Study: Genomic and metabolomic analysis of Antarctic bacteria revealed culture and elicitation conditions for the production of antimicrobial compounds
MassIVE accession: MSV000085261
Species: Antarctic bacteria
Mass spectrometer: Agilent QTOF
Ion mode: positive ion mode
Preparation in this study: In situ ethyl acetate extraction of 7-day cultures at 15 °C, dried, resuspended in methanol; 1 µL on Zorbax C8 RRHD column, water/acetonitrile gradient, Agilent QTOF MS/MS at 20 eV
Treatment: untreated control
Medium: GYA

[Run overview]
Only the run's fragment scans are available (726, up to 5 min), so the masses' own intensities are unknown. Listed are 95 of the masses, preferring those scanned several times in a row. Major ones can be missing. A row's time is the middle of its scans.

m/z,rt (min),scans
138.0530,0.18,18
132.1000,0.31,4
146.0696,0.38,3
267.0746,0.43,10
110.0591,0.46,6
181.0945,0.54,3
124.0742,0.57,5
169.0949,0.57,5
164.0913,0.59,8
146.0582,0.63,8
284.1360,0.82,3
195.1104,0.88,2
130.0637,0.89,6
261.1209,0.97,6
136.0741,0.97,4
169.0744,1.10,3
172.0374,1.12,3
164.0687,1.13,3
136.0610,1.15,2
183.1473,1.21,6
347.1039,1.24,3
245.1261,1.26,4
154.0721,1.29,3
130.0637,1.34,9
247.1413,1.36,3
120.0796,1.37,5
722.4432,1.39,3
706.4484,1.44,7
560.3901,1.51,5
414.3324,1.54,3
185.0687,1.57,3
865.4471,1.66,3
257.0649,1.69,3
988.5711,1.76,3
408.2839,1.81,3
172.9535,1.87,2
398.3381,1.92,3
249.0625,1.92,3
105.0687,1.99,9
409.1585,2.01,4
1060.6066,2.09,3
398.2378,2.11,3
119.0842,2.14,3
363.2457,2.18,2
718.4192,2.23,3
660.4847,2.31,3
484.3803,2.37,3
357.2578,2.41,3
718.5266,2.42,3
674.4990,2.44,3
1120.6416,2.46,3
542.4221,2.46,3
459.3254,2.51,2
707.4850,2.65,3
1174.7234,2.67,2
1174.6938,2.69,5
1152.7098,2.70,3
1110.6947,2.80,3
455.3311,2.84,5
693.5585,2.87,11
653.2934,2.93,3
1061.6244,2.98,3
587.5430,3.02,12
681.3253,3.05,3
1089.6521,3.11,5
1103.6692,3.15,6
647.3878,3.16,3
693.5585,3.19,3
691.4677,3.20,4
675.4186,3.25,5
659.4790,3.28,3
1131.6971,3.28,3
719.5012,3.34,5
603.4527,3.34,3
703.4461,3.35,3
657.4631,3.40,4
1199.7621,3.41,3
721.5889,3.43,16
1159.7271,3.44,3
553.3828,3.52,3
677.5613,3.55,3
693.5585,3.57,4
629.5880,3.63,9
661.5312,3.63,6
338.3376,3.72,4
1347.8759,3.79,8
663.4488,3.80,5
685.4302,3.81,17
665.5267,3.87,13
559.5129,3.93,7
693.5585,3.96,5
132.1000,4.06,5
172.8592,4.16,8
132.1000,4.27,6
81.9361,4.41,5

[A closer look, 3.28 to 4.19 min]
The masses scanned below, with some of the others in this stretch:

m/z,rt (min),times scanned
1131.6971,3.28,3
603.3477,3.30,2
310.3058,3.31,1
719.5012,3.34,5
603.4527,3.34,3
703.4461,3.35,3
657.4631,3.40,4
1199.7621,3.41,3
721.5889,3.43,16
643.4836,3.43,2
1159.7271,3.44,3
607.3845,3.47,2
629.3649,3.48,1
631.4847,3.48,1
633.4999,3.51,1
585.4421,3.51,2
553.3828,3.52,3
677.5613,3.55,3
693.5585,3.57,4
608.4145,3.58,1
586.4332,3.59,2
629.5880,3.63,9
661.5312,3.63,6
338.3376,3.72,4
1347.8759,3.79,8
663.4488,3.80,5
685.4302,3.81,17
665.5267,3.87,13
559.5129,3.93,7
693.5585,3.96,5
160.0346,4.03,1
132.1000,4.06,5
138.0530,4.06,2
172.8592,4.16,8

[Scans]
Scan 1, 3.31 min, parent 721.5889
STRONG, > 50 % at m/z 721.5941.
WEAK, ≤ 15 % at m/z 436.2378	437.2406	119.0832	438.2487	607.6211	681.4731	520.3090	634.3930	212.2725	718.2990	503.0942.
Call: Best ion formula, uncertain: C51H77O2+. A better scan would help confirm this.

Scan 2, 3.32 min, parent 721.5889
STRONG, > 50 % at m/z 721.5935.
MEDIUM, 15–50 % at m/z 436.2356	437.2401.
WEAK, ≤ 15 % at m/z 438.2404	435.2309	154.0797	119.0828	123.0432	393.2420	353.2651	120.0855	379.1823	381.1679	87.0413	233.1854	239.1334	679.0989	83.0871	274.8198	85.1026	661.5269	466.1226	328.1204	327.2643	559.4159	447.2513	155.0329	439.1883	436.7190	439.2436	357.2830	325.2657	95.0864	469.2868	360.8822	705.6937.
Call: Best ion formula, uncertain: C51H77O2+. A better scan would help confirm this.

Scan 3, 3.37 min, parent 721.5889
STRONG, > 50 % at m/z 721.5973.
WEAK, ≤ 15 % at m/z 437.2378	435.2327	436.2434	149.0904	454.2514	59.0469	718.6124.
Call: Best ion formula, uncertain: C51H77O2+. A better scan would help confirm this.

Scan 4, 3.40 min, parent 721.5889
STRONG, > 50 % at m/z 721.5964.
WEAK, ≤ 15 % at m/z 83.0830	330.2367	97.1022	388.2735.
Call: Best ion formula, uncertain: C51H77O2+. A better scan would help confirm this.

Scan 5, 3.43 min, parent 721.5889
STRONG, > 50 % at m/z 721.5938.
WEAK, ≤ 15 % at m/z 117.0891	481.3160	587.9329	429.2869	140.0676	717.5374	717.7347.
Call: Best ion formula, uncertain: C51H77O2+. A better scan would help confirm this.

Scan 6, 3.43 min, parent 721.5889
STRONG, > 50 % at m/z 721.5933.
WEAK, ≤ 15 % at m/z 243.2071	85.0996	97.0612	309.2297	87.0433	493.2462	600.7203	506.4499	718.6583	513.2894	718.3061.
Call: Best ion formula, uncertain: C51H77O2+. A better scan would help confirm this.

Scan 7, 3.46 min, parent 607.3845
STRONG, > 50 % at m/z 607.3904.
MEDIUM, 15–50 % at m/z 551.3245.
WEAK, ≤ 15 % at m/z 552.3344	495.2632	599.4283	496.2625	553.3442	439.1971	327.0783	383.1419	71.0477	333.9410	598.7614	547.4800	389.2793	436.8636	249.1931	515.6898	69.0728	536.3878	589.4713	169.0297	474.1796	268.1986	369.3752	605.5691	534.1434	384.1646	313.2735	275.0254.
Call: Ion C38H56O4P+, likely [M+H]+ of C38H55O4P; structure open.
Fragment ions:
- 71.0477 = C4H7O+
- 383.1419 = C22H24O4P+
- 495.2632 = C30H40O4P+
- 551.3245 = C34H48O4P+ (C4H8 lost)
- 553.3442 = C34H50O4P+ (C4H6 lost)
- 607.3904 = C38H56O4P+ precursor
Structure candidates for C38H55O4P [M+H]+, most likely first:
- CC(C)(C)c1ccc(OP(=O)(Oc2ccc(C(C)(C)C)cc2C(C)(C)C)Oc2ccc(C(C)(C)C)cc2C(C)(C)C)cc1 (in silico) 17%
- (2-tert-butylphenyl) bis(2,4-ditert-butylphenyl) phosphate, CC(C)(C)c1ccc(OP(=O)(Oc2ccccc2C(C)(C)C)Oc2ccc(C(C)(C)C)cc2C(C)(C)C)c(C(C)(C)C)c1 3%
- something else 80%

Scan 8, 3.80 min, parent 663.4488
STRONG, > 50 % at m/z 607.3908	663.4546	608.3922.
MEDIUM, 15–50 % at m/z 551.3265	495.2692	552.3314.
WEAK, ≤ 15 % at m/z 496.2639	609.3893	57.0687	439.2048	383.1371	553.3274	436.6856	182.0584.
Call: [M+H]+ of Tris(2,4-di-tert-butylphenyl)phosphate (C42H63O4P); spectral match. CC(C)(C)c1ccc(OP(=O)(Oc2ccc(C(C)(C)C)cc2C(C)(C)C)Oc2ccc(C(C)(C)C)cc2C(C)(C)C)c(C(C)(C)C)c1. Class: Organic phosphoric acids and derivatives.
Fragment ions:
- 383.1371 = C22H24O4P+
- 439.2048 = C26H32O4P+
- 495.2692 = C30H40O4P+
- 551.3265 = C34H48O4P+
- 607.3908 = C38H56O4P+ (C4H8 lost)
- 663.4546 = C42H64O4P+ precursor

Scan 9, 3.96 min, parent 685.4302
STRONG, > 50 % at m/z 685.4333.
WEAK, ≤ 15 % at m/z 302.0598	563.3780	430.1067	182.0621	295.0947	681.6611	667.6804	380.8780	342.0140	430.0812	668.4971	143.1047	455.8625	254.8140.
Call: Appears at about the same time as scan 8, and together they fit one molecule, C42H63O4P, as [M+H]+ there and [M+Na]+ here. That would make the ion C42H63NaO4P+.

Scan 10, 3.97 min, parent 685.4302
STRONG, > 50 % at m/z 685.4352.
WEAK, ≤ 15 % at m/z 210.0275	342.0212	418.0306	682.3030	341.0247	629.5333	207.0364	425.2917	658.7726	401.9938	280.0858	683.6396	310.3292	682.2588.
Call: Appears at about the same time as scan 8, and the two masses fit one molecule, C42H63O4P, as [M+H]+ there and [M+Na]+ here. The ion is then C42H63NaO4P+.

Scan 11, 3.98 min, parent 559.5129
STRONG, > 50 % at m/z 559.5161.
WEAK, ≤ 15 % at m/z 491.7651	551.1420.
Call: The ion is C34H68N2NaO2+. Another ion of the same compound would help confirm this.

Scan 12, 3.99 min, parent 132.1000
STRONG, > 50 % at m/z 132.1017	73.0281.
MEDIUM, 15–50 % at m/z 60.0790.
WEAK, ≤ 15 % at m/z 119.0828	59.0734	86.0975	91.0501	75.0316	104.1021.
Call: The ion is C6H14NO2+. Class: Organonitrogen compounds.
Fragment ions:
- 60.0790 = C3H10N+ (C3H4O2 lost)
- 73.0281 = C3H5O2+ (C3H9N lost)
- 132.1017 = C6H14NO2+ precursor
Structure candidates for C6H14NO2 [M]+, most likely first:
- 2-formyloxyethyl(trimethyl)azanium, C[N+](C)(C)CCOC=O 46%
- something else 54%

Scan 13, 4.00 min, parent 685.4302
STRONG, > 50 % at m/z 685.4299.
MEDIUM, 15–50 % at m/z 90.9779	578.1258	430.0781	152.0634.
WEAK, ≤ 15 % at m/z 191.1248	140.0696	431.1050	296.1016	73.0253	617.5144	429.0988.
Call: This mass peaks at the same time as that of scan 8, and the two masses fit one molecule, C42H63O4P, as [M+H]+ there and [M+Na]+ here. So this ion is probably C42H63NaO4P+.

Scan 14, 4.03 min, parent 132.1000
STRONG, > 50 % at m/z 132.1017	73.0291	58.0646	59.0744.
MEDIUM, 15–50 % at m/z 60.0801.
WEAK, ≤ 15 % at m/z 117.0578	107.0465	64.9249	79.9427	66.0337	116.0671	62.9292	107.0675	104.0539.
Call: The ion is C6H14NO2+. Class: Organonitrogen compounds.
Fragment ions:
- 58.0646 = C3H8N+ (C3H6O2 lost)
- 66.0337 = C4H4N+
- 73.0291 = C3H5O2+ (C3H9N lost)
- 132.1017 = C6H14NO2+ precursor
Structure candidates for C6H13NO2 [M+H]+, most likely first:
- Beta-alanine betaine, C[N+](C)(C)CCC(=O)[O-] 52%
- something else 48%

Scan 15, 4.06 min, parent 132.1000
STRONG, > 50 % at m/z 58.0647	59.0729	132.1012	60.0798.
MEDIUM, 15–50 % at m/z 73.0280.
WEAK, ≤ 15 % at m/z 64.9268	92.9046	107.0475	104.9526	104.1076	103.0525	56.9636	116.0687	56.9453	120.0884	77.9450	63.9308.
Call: The ion is C6H14NO2+. Class: Organonitrogen compounds.
Fragment ions:
- 58.0647 = C3H8N+ (C3H6O2 lost)
- 60.0798 = C3H10N+ (C3H4O2 lost)
- 73.0280 = C3H5O2+ (C3H9N lost)
- 132.1012 = C6H14NO2+ precursor
Structure candidates for C6H13NO2 [M+H]+, most likely first:
- Beta-alanine betaine, C[N+](C)(C)CCC(=O)[O-] 52%
- something else 48%

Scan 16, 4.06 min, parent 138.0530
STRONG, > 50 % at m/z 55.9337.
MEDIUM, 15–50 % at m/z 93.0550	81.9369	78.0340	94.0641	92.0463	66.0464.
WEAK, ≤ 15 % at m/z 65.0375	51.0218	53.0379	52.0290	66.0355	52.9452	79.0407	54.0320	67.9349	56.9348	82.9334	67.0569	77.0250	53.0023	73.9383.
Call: The ion is C7H8NO2+. Much of the strong signal is not assigned to this ion.

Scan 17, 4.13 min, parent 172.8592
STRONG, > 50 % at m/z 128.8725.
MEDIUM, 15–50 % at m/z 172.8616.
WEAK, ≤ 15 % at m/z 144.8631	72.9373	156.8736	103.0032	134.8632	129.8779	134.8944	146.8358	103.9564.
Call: Reads as inorganic or metal-containing ion.

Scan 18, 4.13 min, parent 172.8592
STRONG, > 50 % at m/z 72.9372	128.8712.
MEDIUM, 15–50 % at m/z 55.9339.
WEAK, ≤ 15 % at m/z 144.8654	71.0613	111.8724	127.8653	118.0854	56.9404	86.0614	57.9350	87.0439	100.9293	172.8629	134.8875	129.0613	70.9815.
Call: Reads as inorganic or metal-containing ion.

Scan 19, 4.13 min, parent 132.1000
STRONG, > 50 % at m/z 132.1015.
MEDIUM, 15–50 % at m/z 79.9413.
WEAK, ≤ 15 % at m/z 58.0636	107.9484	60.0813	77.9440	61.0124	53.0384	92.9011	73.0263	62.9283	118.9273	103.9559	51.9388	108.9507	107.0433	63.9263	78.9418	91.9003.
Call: Best ion formula, uncertain: C6H14NO2+.

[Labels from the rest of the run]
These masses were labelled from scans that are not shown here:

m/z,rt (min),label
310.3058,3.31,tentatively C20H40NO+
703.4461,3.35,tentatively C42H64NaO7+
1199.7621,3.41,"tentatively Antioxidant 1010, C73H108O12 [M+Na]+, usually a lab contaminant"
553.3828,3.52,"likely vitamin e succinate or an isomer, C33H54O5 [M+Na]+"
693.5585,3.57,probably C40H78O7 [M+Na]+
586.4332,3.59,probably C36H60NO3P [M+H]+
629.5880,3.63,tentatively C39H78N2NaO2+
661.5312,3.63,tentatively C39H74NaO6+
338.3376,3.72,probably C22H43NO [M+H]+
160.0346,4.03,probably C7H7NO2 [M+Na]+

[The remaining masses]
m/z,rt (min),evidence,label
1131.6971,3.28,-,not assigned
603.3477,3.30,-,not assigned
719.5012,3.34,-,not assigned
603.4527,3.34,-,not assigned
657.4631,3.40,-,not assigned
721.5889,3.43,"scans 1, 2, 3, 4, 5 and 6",tentatively C51H77O2+
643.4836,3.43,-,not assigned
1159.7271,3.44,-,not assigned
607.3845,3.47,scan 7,probably C38H55O4P [M+H]+
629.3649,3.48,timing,probably [M+Na]+ of the molecule that gives 607.3845 (C38H55O4P)
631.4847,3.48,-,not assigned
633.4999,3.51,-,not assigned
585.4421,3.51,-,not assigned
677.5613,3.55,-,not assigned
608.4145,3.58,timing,probably [M+Na]+ of the molecule that gives 586.4332 (C36H60NO3P)
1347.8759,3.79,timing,"probably [2M+Na]+ of the molecule that gives 663.4488 (putatively Tris(2,4-di-tert-butylphenyl)phosphate), usually a lab contaminant"
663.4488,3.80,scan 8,"putatively Tris(2,4-di-tert-butylphenyl)phosphate, C42H63O4P [M+H]+, usually a lab contaminant"
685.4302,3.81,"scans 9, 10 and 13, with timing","probably [M+Na]+ of the molecule that gives 663.4488 (putatively Tris(2,4-di-tert-butylphenyl)phosphate), usually a lab contaminant"
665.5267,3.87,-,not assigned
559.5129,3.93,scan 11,probably C34H68N2NaO2+
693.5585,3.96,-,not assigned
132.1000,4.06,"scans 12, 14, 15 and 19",C6H14NO2+
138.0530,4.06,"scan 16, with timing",probably [M+H]+ of the molecule that gives 160.0346 (C7H7NO2)
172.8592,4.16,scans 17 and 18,probably an inorganic or metal-containing ion

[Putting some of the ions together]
- At 3.47 min, 2 masses probably come from one molecule, C38H55O4P: 607.3845 [M+H]+ and 629.3649 [M+Na]+.
- At 3.59 min, 2 masses probably come from one molecule, C36H60NO3P: 586.4332 [M+H]+ and 608.4145 [M+Na]+.
- At 3.80 min, 3 masses probably come from one molecule, putatively Tris(2,4-di-tert-butylphenyl)phosphate (C42H63O4P), usually a lab contaminant: 663.4488 [M+H]+, 685.4302 [M+Na]+ and 1347.8759 [2M+Na]+.
- At 4.03 min, 2 masses probably come from one molecule, C7H7NO2: 160.0346 [M+Na]+ and 138.0530 [M+H]+.